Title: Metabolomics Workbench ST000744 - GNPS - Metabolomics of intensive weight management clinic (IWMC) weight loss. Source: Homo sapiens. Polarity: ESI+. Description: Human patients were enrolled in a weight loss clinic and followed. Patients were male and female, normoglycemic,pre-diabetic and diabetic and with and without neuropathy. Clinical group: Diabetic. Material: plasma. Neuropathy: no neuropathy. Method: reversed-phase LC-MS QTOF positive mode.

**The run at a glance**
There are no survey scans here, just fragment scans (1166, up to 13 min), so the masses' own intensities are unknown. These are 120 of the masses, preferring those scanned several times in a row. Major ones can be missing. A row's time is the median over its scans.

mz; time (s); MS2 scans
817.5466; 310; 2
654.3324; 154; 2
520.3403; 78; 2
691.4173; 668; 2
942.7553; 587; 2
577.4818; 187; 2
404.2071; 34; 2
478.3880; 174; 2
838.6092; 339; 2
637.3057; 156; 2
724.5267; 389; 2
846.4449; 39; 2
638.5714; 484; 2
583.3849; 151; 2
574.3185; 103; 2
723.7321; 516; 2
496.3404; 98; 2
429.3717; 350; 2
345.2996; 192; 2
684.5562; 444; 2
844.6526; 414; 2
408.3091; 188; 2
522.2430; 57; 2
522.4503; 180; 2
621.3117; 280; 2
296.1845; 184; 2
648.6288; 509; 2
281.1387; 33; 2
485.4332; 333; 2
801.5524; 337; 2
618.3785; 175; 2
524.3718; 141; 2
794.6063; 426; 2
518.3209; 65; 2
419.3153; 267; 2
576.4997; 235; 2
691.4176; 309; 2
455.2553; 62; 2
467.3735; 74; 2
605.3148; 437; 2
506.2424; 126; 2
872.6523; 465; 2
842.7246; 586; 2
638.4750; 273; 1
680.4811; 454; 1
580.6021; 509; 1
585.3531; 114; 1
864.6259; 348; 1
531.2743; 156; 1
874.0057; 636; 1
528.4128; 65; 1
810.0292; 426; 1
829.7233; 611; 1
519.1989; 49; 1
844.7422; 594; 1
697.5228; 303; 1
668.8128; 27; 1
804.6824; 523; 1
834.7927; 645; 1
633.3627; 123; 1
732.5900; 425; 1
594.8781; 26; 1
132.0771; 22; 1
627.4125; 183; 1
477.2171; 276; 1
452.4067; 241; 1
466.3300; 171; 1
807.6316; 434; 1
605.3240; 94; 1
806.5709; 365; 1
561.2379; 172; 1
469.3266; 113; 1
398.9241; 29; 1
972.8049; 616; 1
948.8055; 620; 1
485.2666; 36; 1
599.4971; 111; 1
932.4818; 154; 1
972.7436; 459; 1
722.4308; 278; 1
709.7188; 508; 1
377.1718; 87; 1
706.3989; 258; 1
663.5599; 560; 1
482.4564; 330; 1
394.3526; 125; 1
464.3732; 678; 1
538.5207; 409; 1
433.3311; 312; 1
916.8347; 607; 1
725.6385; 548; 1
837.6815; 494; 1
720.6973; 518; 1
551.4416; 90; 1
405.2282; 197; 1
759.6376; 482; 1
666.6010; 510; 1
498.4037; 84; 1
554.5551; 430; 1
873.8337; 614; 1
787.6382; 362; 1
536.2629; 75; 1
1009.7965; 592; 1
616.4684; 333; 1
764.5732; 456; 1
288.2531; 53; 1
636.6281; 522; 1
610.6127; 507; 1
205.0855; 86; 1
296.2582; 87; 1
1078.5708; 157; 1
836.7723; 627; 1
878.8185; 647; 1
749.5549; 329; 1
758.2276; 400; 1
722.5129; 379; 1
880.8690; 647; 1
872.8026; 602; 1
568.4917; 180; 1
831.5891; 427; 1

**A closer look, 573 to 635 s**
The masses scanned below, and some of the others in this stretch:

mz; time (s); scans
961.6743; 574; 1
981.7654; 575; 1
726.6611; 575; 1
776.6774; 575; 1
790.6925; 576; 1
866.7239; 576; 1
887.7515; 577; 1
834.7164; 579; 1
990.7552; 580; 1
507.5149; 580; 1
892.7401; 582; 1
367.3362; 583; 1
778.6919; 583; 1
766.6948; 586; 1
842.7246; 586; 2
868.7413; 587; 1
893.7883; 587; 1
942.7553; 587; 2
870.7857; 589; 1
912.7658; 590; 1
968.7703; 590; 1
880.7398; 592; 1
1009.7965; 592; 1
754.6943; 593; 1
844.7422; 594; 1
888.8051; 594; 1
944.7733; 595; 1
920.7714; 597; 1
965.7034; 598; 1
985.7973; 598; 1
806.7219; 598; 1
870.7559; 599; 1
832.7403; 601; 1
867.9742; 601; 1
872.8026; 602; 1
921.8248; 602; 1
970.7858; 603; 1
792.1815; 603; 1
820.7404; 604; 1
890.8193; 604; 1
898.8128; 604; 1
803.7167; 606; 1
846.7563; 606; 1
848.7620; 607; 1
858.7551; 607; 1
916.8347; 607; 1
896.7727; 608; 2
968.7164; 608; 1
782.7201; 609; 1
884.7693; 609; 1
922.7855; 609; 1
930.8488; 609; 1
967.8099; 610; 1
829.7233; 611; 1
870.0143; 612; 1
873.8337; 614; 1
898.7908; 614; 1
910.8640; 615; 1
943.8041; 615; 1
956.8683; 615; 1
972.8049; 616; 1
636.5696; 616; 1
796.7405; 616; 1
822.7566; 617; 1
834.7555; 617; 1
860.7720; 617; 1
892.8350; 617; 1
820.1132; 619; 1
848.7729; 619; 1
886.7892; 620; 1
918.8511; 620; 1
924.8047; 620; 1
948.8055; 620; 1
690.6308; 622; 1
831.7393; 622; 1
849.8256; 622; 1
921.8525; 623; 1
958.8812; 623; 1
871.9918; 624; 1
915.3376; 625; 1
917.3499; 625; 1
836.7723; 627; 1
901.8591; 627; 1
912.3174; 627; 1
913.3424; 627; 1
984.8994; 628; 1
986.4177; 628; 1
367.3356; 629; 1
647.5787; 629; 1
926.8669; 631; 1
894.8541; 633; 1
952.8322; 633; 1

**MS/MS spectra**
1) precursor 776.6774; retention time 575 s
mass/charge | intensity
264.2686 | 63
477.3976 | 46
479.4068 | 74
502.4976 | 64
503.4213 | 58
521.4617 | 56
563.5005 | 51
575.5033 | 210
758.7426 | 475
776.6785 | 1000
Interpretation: The ion is C48H90NO6+. This scan alone may not settle the call.

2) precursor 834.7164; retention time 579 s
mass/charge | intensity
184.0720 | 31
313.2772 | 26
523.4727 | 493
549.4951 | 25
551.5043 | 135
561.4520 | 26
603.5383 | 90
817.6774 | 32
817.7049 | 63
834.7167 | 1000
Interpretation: Ion C51H96NO7+, likely [M+NH4]+ of C51H92O7; structure open. Confidence 0.81.
Fragment ions:
m/z 523.4727 C33H63O4+
m/z 551.5043 C35H67O4+
m/z 561.4520 C35H61O5+
m/z 603.5383 C39H71O4+
m/z 834.7167 C51H96NO7+ (precursor)

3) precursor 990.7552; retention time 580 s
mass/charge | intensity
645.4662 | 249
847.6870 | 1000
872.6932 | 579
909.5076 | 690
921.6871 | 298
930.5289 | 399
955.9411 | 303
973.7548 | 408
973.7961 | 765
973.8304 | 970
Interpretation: Tentative composition C63H101NNaO6+. This ion alone may not settle the call. Confidence 0.57.
Fragment ions:
m/z 645.4662 C44H62NaO2+
m/z 921.6871 C58H92NNaO6+•
m/z 973.7548 C63H100NNaO5+•

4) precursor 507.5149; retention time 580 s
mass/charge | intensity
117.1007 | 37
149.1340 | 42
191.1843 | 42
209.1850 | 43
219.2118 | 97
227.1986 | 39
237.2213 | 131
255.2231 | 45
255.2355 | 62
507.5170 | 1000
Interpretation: Ion C34H67O2+, likely [M+H]+ of C34H66O2; structure open.

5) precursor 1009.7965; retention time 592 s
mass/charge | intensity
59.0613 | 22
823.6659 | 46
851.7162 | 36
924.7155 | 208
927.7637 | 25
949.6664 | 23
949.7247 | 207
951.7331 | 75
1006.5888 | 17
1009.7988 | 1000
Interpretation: The ion is C65H105N2O6+. This ion alone may not settle the call. Confidence 0.97.
Fragment ions:
m/z 59.0613 C2H7N2+
m/z 823.6659 C52H89NO6+•
m/z 851.7162 C55H95O6+
m/z 949.7247 C63H97O6+ loss of C2H8N2
m/z 951.7331 C62H97NO6+•
m/z 1009.7988 C65H105N2O6+ (precursor)

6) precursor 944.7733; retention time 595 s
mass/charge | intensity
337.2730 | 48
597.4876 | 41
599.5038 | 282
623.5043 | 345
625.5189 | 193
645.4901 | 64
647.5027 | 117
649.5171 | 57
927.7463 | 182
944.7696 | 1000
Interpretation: [M+NH4]+ of TG 58:10, C61H98O6 (rule-based lipid annotation). Sum composition; the individual chains are not resolved.
Fragment ions:
m/z 337.2730 C21H37O3+
m/z 597.4876 C39H65O4+
m/z 599.5038 C39H67O4+
m/z 623.5043 C41H67O4+
m/z 625.5189 C41H69O4+
m/z 645.4901 C43H65O4+
m/z 647.5027 C43H67O4+
m/z 649.5171 C43H69O4+
m/z 927.7463 C61H99O6+ loss of NH3
m/z 944.7696 C61H102NO6+ (precursor)

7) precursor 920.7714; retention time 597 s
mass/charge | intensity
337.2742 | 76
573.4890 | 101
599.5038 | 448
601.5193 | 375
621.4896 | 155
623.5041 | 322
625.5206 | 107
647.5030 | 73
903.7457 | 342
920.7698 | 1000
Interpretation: Level 3: TG 56:8 | C59H98O6 | [M+NH4]+.
Fragment ions:
m/z 337.2742 C21H37O3+
m/z 573.4890 C37H65O4+
m/z 599.5038 C39H67O4+
m/z 601.5193 C39H69O4+
m/z 621.4896 C41H65O4+
m/z 623.5041 C41H67O4+
m/z 625.5206 C41H69O4+
m/z 647.5030 C43H67O4+
m/z 903.7457 C59H99O6+ loss of NH3
m/z 920.7698 C59H102NO6+ (precursor)

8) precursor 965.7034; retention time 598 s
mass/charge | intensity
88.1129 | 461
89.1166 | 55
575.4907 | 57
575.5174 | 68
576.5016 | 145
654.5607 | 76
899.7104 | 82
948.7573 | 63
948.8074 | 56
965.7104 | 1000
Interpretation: Comes out with scan 6, and together they fit one molecule, C61H98O6, as [M+NH4]+ there and [M+K]+ here. The ion is then C61H98KO6+.

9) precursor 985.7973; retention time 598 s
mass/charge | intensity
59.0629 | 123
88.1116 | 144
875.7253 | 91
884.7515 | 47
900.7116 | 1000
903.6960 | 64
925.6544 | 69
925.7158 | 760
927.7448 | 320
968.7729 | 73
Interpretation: The ion is C63H105N2O6+. This ion alone may not settle the call. Confidence 0.97.
Fragment ions:
m/z 88.1116 C5H14N+
m/z 884.7515 C59H98NO4+
m/z 900.7116 C58H94NO6+ loss of C5H11N
m/z 925.7158 C60H95NO6+•
m/z 927.7448 C61H99O6+ loss of C2H6N2
m/z 968.7729 C63H102NO6+ loss of NH3

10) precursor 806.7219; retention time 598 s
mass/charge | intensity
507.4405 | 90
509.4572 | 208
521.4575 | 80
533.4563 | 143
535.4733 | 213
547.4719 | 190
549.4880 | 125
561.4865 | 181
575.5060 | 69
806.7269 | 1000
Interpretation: [M+NH4]+ of TG 47:2, C50H92O6 (rule-based lipid annotation).
Fragment ions:
m/z 507.4405 C32H59O4+
m/z 509.4572 C32H61O4+
m/z 521.4575 C33H61O4+
m/z 533.4563 C34H61O4+
m/z 535.4733 C34H63O4+
m/z 547.4719 C35H63O4+
m/z 549.4880 C35H65O4+
m/z 561.4865 C36H65O4+
m/z 575.5060 C37H67O4+
m/z 806.7269 C50H96NO6+ (precursor)

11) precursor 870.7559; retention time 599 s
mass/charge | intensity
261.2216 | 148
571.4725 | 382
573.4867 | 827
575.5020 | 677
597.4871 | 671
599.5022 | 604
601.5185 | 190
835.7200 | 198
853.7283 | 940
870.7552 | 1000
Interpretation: [M+NH4]+ of TG 52:5, C55H96O6 (rule-based lipid annotation).
Fragment ions:
m/z 261.2216 C18H29O+
m/z 571.4725 C37H63O4+
m/z 573.4867 C37H65O4+
m/z 575.5020 C37H67O4+
m/z 597.4871 C39H65O4+
m/z 599.5022 C39H67O4+
m/z 601.5185 C39H69O4+
m/z 835.7200 C55H95O5+ loss of H2O + NH3
m/z 853.7283 C55H97O6+ loss of NH3
m/z 870.7552 C55H100NO6+ (precursor)

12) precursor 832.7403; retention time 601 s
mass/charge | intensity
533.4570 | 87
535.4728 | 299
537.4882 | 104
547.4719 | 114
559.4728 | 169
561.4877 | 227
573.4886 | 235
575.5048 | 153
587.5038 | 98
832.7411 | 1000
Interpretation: Lipid: TG 49:3 (C52H94O6, [M+NH4]+).
Fragment ions:
m/z 533.4570 C34H61O4+
m/z 535.4728 C34H63O4+
m/z 537.4882 C34H65O4+
m/z 547.4719 C35H63O4+
m/z 559.4728 C36H63O4+
m/z 561.4877 C36H65O4+
m/z 573.4886 C37H65O4+
m/z 575.5048 C37H67O4+
m/z 587.5038 C38H67O4+
m/z 832.7411 C52H98NO6+ (precursor)

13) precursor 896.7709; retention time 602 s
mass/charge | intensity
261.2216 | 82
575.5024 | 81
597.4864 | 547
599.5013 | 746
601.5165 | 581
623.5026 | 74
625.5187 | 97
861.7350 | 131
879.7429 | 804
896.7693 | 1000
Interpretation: [M+NH4]+ of TG 54:6, C57H98O6 (rule-based lipid annotation). Sum composition; the individual chains are not resolved.
Fragment ions:
m/z 261.2216 C18H29O+
m/z 575.5024 C37H67O4+
m/z 597.4864 C39H65O4+
m/z 599.5013 C39H67O4+
m/z 601.5165 C39H69O4+
m/z 623.5026 C41H67O4+
m/z 625.5187 C41H69O4+
m/z 861.7350 C57H97O5+ loss of H2O + NH3
m/z 879.7429 C57H99O6+ loss of NH3
m/z 896.7693 C57H102NO6+ (precursor)

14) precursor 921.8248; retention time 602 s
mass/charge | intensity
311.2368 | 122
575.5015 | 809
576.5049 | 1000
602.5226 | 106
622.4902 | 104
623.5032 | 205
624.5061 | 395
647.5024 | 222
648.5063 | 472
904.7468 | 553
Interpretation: Tentative composition C61H109O5+.

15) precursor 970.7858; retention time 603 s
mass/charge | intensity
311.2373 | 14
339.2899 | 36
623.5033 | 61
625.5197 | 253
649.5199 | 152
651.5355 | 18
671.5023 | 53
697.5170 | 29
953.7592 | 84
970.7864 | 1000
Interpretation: Level 3: TG 60:11 | C63H100O6 | [M+NH4]+.
Fragment ions:
m/z 311.2373 C22H31O+
m/z 339.2899 C21H39O3+
m/z 623.5033 C41H67O4+
m/z 625.5197 C41H69O4+
m/z 649.5199 C43H69O4+
m/z 651.5355 C43H71O4+
m/z 671.5023 C45H67O4+
m/z 697.5170 C47H69O4+
m/z 953.7592 C63H101O6+ loss of NH3
m/z 970.7864 C63H104NO6+ (precursor)

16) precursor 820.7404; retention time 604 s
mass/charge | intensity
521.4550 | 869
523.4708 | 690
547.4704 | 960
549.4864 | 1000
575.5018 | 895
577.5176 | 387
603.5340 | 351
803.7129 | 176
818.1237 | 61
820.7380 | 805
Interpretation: triacylglycerol; TG 48:2; C51H94O6; [M+NH4]+.
Fragment ions:
m/z 521.4550 C33H61O4+
m/z 523.4708 C33H63O4+
m/z 547.4704 C35H63O4+
m/z 549.4864 C35H65O4+
m/z 575.5018 C37H67O4+
m/z 577.5176 C37H69O4+
m/z 603.5340 C39H71O4+
m/z 803.7129 C51H95O6+ loss of NH3
m/z 820.7380 C51H98NO6+ (precursor)

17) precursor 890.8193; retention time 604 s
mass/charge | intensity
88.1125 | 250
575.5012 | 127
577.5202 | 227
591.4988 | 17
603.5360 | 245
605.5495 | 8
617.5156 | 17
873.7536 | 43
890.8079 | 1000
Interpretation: The ion is C56H108NO6+. Confidence 1.00. Class: Glycerolipids.
Fragment ions:
m/z 575.5012 C37H67O4+
m/z 577.5202 C37H69O4+
m/z 591.4988 C37H67O5+
m/z 603.5360 C39H71O4+
m/z 890.8079 C56H108NO6+ (precursor)

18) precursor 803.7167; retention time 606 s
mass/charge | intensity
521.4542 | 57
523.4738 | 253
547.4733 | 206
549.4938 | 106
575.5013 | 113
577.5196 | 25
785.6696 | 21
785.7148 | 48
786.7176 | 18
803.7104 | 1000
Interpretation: Comes out with scan 16, and the two masses fit one molecule, C51H94O6, as [M+NH4]+ there and [M+H]+ here. So this ion is probably C51H95O6+.
Fragment ions:
m/z 521.4542 C33H61O4+
m/z 523.4738 C33H63O4+
m/z 547.4733 C35H63O4+
m/z 575.5013 C37H67O4+
m/z 577.5196 C37H69O4+
m/z 803.7104 C51H95O6+ (precursor)

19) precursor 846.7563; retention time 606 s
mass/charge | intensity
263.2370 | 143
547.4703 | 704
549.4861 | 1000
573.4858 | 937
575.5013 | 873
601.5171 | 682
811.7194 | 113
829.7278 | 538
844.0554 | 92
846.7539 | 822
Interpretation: [M+NH4]+ of TG 50:3, C53H96O6 (rule-based lipid annotation). Only the total of carbons and double bonds is known.
Fragment ions:
m/z 263.2370 C18H31O+
m/z 547.4703 C35H63O4+
m/z 549.4861 C35H65O4+
m/z 573.4858 C37H65O4+
m/z 575.5013 C37H67O4+
m/z 601.5171 C39H69O4+
m/z 811.7194 C53H95O5+ loss of H2O + NH3
m/z 829.7278 C53H97O6+ loss of NH3
m/z 846.7539 C53H100NO6+ (precursor)

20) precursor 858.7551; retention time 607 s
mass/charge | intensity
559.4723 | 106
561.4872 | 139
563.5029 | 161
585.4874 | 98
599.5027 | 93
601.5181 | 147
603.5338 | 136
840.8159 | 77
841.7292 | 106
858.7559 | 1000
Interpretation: [M+NH4]+ of TG 51:4, C54H96O6 (rule-based lipid annotation).
Fragment ions:
m/z 559.4723 C36H63O4+
m/z 561.4872 C36H65O4+
m/z 563.5029 C36H67O4+
m/z 585.4874 C38H65O4+
m/z 599.5027 C39H67O4+
m/z 601.5181 C39H69O4+
m/z 603.5338 C39H71O4+
m/z 841.7292 C54H97O6+ loss of NH3
m/z 858.7559 C54H100NO6+ (precursor)

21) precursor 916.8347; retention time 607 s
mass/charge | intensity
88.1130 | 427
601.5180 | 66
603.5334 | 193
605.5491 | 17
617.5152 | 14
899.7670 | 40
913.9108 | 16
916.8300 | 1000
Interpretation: The ion is C58H110NO6+. Confidence 0.99.
Fragment ions:
m/z 601.5180 C39H69O4+
m/z 603.5334 C39H71O4+
m/z 916.8300 C58H110NO6+ (precursor)

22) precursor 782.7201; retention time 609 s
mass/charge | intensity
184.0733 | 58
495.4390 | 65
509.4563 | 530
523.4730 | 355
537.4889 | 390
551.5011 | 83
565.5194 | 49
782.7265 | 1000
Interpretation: triacylglycerol; TG 45:0; C48H92O6; [M+NH4]+.
Fragment ions:
m/z 495.4390 C31H59O4+
m/z 509.4563 C32H61O4+
m/z 523.4730 C33H63O4+
m/z 537.4889 C34H65O4+
m/z 551.5011 C35H67O4+
m/z 565.5194 C36H69O4+
m/z 782.7265 C48H96NO6+ (precursor)

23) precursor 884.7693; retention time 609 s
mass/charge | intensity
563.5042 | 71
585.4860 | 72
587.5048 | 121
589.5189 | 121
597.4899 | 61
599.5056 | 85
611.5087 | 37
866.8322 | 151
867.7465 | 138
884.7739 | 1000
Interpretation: The ion is C56H102NO6+. Confidence 0.99.
Fragment ions:
m/z 563.5042 C36H67O4+
m/z 585.4860 C38H65O4+
m/z 587.5048 C38H67O4+
m/z 589.5189 C38H69O4+
m/z 597.4899 C39H65O4+
m/z 599.5056 C39H67O4+
m/z 867.7465 C56H99O6+ loss of NH3
m/z 884.7739 C56H102NO6+ (precursor)

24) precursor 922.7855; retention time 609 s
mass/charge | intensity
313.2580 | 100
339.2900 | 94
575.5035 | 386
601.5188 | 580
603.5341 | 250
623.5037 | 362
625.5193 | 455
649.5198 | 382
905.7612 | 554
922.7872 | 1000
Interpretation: Level 3: TG 56:7 | C59H100O6 | [M+NH4]+.
Fragment ions:
m/z 339.2900 C21H39O3+
m/z 575.5035 C37H67O4+
m/z 601.5188 C39H69O4+
m/z 603.5341 C39H71O4+
m/z 623.5037 C41H67O4+
m/z 625.5193 C41H69O4+
m/z 649.5198 C43H69O4+
m/z 905.7612 C59H101O6+ loss of NH3
m/z 922.7872 C59H104NO6+ (precursor)

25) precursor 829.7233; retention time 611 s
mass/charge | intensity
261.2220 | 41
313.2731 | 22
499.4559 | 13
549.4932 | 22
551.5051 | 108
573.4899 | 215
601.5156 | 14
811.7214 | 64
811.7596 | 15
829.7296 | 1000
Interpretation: Appears at about the same time as scan 19, and the two masses fit one molecule, C53H96O6, as [M+NH4]+ there and [M+H]+ here. That would make the ion C53H97O6+.
Fragment ions:
m/z 261.2220 C18H29O+
m/z 313.2731 C19H37O3+
m/z 551.5051 C35H67O4+
m/z 573.4899 C37H65O4+
m/z 601.5156 C39H69O4+
m/z 811.7214 C53H95O5+ loss of H2O
m/z 829.7296 C53H97O6+ (precursor)

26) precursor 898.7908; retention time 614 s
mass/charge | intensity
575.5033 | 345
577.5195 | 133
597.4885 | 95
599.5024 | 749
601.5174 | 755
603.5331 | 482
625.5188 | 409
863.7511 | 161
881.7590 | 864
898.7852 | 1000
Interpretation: triacylglycerol; TG 54:5; C57H100O6; [M+NH4]+.
Fragment ions:
m/z 575.5033 C37H67O4+
m/z 577.5195 C37H69O4+
m/z 597.4885 C39H65O4+
m/z 599.5024 C39H67O4+
m/z 601.5174 C39H69O4+
m/z 603.5331 C39H71O4+
m/z 625.5188 C41H69O4+
m/z 863.7511 C57H99O5+ loss of H2O + NH3
m/z 881.7590 C57H101O6+ loss of NH3
m/z 898.7852 C57H104NO6+ (precursor)

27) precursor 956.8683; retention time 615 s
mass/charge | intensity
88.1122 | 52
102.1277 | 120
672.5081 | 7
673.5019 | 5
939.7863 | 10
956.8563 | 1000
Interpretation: By mass alone: 102.1277 C6H16N+, 88.1122 C5H14N+. Formula: undetermined. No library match.

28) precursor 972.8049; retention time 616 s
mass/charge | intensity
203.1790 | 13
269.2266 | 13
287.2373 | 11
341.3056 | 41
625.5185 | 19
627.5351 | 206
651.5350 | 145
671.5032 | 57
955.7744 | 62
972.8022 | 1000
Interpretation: triacylglycerol; TG 60:10; C63H102O6; [M+NH4]+. Only the total of carbons and double bonds is known.
Fragment ions:
m/z 203.1790 C15H23+
m/z 269.2266 C20H29+
m/z 287.2373 C20H31O+
m/z 341.3056 C21H41O3+
m/z 625.5185 C41H69O4+
m/z 627.5351 C41H71O4+
m/z 651.5350 C43H71O4+
m/z 671.5032 C45H67O4+
m/z 955.7744 C63H103O6+ loss of NH3
m/z 972.8022 C63H106NO6+ (precursor)

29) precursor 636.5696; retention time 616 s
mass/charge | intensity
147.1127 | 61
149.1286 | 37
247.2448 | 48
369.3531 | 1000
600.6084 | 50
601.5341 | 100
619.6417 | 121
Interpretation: [M+NH4]+ of CE 16:3, C43H70O2 (rule-based lipid annotation).
Fragment ions:
m/z 369.3531 C27H45+
m/z 601.5341 C43H69O+ loss of H2O + NH3

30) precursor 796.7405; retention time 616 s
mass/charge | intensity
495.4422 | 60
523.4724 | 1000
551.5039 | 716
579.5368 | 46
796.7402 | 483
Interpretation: Level 3: TG 46:0 | C49H94O6 | [M+NH4]+.
Fragment ions:
m/z 495.4422 C31H59O4+
m/z 523.4724 C33H63O4+
m/z 551.5039 C35H67O4+
m/z 579.5368 C37H71O4+
m/z 796.7402 C49H98NO6+ (precursor)

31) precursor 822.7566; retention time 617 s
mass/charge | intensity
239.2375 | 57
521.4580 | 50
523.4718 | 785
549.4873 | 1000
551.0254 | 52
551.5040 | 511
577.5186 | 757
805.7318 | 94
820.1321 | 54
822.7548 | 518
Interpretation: triacylglycerol; TG 48:1; C51H96O6; [M+NH4]+. Sum composition; the individual chains are not resolved.
Fragment ions:
m/z 239.2375 C16H31O+
m/z 521.4580 C33H61O4+
m/z 523.4718 C33H63O4+
m/z 549.4873 C35H65O4+
m/z 551.5040 C35H67O4+
m/z 577.5186 C37H69O4+
m/z 805.7318 C51H97O6+ loss of NH3
m/z 822.7548 C51H100NO6+ (precursor)

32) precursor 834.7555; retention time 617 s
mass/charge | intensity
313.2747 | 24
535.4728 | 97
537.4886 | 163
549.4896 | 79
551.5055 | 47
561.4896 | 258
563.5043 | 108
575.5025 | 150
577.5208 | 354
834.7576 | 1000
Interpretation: Level 3: TG 49:2 | C52H96O6 | [M+NH4]+. Sum composition; the individual chains are not resolved.
Fragment ions:
m/z 313.2747 C19H37O3+
m/z 535.4728 C34H63O4+
m/z 537.4886 C34H65O4+
m/z 549.4896 C35H65O4+
m/z 551.5055 C35H67O4+
m/z 561.4896 C36H65O4+
m/z 563.5043 C36H67O4+
m/z 575.5025 C37H67O4+
m/z 577.5208 C37H69O4+
m/z 834.7576 C52H100NO6+ (precursor)

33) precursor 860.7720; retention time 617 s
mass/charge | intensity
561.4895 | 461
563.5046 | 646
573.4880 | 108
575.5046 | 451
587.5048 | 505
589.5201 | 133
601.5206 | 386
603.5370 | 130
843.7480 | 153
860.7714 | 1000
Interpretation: triacylglycerol; TG 51:3; C54H98O6; [M+NH4]+. Only the total of carbons and double bonds is known.
Fragment ions:
m/z 561.4895 C36H65O4+
m/z 563.5046 C36H67O4+
m/z 573.4880 C37H65O4+
m/z 575.5046 C37H67O4+
m/z 587.5048 C38H67O4+
m/z 589.5201 C38H69O4+
m/z 601.5206 C39H69O4+
m/z 603.5370 C39H71O4+
m/z 843.7480 C54H99O6+ loss of NH3
m/z 860.7714 C54H102NO6+ (precursor)

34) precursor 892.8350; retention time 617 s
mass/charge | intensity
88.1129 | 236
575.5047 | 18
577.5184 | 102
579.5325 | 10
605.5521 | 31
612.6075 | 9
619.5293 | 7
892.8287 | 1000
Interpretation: The ion is C56H110NO6+. Confidence 0.95.
Fragment ions:
m/z 577.5184 C37H69O4+
m/z 579.5325 C37H71O4+
m/z 605.5521 C39H73O4+
m/z 892.8287 C56H110NO6+ (precursor)

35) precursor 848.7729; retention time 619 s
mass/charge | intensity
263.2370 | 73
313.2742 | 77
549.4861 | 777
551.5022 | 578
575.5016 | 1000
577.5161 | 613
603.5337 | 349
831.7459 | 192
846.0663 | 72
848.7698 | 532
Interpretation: [M+NH4]+ of TG 50:2, C53H98O6 (rule-based lipid annotation).
Fragment ions:
m/z 263.2370 C18H31O+
m/z 313.2742 C19H37O3+
m/z 549.4861 C35H65O4+
m/z 551.5022 C35H67O4+
m/z 575.5016 C37H67O4+
m/z 577.5161 C37H69O4+
m/z 603.5337 C39H71O4+
m/z 831.7459 C53H99O6+ loss of NH3
m/z 848.7698 C53H102NO6+ (precursor)

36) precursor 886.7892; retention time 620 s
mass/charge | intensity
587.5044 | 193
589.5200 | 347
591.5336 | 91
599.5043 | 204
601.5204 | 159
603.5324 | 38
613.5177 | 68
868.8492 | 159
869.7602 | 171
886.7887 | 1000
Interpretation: Level 3: TG 53:4 | C56H100O6 | [M+NH4]+.
Fragment ions:
m/z 587.5044 C38H67O4+
m/z 589.5200 C38H69O4+
m/z 591.5336 C38H71O4+
m/z 599.5043 C39H67O4+
m/z 601.5204 C39H69O4+
m/z 603.5324 C39H71O4+
m/z 613.5177 C40H69O4+
m/z 869.7602 C56H101O6+ loss of NH3
m/z 886.7887 C56H104NO6+ (precursor)

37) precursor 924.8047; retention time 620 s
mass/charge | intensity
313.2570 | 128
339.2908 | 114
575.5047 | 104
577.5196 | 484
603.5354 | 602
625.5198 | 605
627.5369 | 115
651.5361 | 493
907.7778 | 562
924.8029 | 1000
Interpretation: Lipid: TG 56:6 (C59H102O6, [M+NH4]+). Sum composition; the individual chains are not resolved.
Fragment ions:
m/z 339.2908 C21H39O3+
m/z 575.5047 C37H67O4+
m/z 577.5196 C37H69O4+
m/z 603.5354 C39H71O4+
m/z 625.5198 C41H69O4+
m/z 627.5369 C41H71O4+
m/z 651.5361 C43H71O4+
m/z 907.7778 C59H103O6+ loss of NH3
m/z 924.8029 C59H106NO6+ (precursor)

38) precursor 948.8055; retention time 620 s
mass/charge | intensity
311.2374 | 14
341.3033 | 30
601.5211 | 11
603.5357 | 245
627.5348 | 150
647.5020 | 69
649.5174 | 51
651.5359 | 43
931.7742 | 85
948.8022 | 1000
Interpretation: Level 3: TG 58:8 | C61H102O6 | [M+NH4]+. Only the total of carbons and double bonds is known.
Fragment ions:
m/z 311.2374 C22H31O+
m/z 341.3033 C21H41O3+
m/z 601.5211 C39H69O4+
m/z 603.5357 C39H71O4+
m/z 627.5348 C41H71O4+
m/z 647.5020 C43H67O4+
m/z 649.5174 C43H69O4+
m/z 651.5359 C43H71O4+
m/z 931.7742 C61H103O6+ loss of NH3
m/z 948.8022 C61H106NO6+ (precursor)

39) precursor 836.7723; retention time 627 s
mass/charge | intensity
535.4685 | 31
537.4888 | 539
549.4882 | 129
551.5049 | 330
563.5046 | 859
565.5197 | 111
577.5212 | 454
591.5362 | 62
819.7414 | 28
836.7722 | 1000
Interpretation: triacylglycerol; TG 49:1; C52H98O6; [M+NH4]+. Sum composition; the individual chains are not resolved.
Fragment ions:
m/z 537.4888 C34H65O4+
m/z 549.4882 C35H65O4+
m/z 551.5049 C35H67O4+
m/z 563.5046 C36H67O4+
m/z 565.5197 C36H69O4+
m/z 577.5212 C37H69O4+
m/z 591.5362 C38H71O4+
m/z 836.7722 C52H102NO6+ (precursor)

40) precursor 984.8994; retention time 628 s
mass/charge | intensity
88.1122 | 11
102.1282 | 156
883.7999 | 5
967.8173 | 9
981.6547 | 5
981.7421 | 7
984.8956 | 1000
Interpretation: Tentative composition C63H118NO6+. Confidence 0.85. Class: Glycerolipids.

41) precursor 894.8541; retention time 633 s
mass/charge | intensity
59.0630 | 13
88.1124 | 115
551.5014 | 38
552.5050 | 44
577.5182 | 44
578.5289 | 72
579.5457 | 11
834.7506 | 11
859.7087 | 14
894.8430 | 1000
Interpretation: Tentative composition C56H112NO6+. This scan alone may not settle the call. Confidence 0.64.
Fragment ions:
m/z 551.5014 C35H67O4+
m/z 894.8430 C56H112NO6+ (precursor)

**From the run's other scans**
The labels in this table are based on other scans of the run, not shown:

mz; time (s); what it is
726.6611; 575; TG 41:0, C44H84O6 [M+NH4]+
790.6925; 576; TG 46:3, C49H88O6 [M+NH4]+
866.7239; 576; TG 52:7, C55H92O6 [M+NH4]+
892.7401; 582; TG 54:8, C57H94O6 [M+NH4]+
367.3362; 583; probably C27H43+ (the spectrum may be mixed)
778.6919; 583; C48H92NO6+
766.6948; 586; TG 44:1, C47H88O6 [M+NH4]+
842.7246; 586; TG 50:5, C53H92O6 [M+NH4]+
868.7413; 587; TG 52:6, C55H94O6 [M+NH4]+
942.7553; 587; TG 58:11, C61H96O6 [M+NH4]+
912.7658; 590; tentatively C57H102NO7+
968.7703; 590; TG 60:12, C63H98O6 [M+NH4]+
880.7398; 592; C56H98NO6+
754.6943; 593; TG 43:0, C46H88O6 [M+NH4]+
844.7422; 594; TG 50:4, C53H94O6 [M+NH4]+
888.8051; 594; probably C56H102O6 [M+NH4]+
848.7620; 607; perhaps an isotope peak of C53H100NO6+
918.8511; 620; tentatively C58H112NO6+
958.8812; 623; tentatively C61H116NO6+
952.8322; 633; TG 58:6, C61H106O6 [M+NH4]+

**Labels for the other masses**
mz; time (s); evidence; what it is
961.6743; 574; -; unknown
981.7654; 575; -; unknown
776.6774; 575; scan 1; probably C48H90NO6+
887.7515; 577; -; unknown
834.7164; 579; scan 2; probably C51H92O7 [M+NH4]+
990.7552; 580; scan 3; tentatively C63H101NNaO6+
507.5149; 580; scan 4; probably C34H66O2 [M+H]+
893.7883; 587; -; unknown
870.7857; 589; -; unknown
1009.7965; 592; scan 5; probably C65H105N2O6+
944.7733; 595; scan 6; TG 58:10, C61H98O6 [M+NH4]+
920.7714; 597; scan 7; TG 56:8, C59H98O6 [M+NH4]+
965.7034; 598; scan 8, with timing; probably [M+K]+ of the molecule that gives 944.7733 (TG 58:10)
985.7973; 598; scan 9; probably C63H105N2O6+
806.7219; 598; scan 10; TG 47:2, C50H92O6 [M+NH4]+
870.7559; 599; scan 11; TG 52:5, C55H96O6 [M+NH4]+
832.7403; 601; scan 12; TG 49:3, C52H94O6 [M+NH4]+
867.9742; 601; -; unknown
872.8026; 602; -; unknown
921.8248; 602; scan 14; tentatively C61H109O5+
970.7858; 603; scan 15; TG 60:11, C63H100O6 [M+NH4]+
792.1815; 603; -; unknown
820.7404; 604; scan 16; TG 48:2, C51H94O6 [M+NH4]+
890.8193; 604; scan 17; C56H108NO6+
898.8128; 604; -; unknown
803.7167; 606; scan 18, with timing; probably [M+H]+ of the molecule that gives 820.7404 (TG 48:2)
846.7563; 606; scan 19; TG 50:3, C53H96O6 [M+NH4]+
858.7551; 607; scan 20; TG 51:4, C54H96O6 [M+NH4]+
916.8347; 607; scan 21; C58H110NO6+
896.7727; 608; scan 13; TG 54:6, C57H98O6 [M+NH4]+
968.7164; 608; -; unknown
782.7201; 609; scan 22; TG 45:0, C48H92O6 [M+NH4]+
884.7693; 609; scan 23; C56H102NO6+
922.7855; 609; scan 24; TG 56:7, C59H100O6 [M+NH4]+
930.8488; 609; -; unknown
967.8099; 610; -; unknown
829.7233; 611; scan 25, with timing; probably [M+H]+ of the molecule that gives 846.7563 (TG 50:3)
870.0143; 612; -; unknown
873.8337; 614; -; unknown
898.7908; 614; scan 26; TG 54:5, C57H100O6 [M+NH4]+
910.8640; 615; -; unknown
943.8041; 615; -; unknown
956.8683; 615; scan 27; unknown
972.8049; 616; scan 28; TG 60:10, C63H102O6 [M+NH4]+
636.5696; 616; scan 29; CE 16:3, C43H70O2 [M+NH4]+
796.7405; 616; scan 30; TG 46:0, C49H94O6 [M+NH4]+
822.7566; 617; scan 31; TG 48:1, C51H96O6 [M+NH4]+
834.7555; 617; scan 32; TG 49:2, C52H96O6 [M+NH4]+
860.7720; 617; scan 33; TG 51:3, C54H98O6 [M+NH4]+
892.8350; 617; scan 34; C56H110NO6+
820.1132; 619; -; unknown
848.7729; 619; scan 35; TG 50:2, C53H98O6 [M+NH4]+
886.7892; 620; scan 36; TG 53:4, C56H100O6 [M+NH4]+
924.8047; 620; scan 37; TG 56:6, C59H102O6 [M+NH4]+
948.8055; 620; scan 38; TG 58:8, C61H102O6 [M+NH4]+
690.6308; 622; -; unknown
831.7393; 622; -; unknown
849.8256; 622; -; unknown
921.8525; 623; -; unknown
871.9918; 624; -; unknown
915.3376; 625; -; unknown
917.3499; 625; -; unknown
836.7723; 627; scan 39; TG 49:1, C52H98O6 [M+NH4]+
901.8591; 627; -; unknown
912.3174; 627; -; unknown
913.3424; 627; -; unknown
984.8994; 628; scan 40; tentatively C63H118NO6+
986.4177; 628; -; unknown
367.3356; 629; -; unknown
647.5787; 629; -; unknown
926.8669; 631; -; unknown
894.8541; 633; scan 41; tentatively C56H112NO6+

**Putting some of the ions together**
- At 595 s, 2 masses probably come from one molecule, TG 58:10 (C61H98O6): 944.7733 [M+NH4]+ and 965.7034 [M+K]+.
- At 604 s, 2 masses probably come from one molecule, TG 48:2 (C51H94O6): 820.7404 [M+NH4]+ and 803.7167 [M+H]+.
- At 606 s, 2 masses probably come from one molecule, TG 50:3 (C53H96O6): 846.7563 [M+NH4]+ and 829.7233 [M+H]+.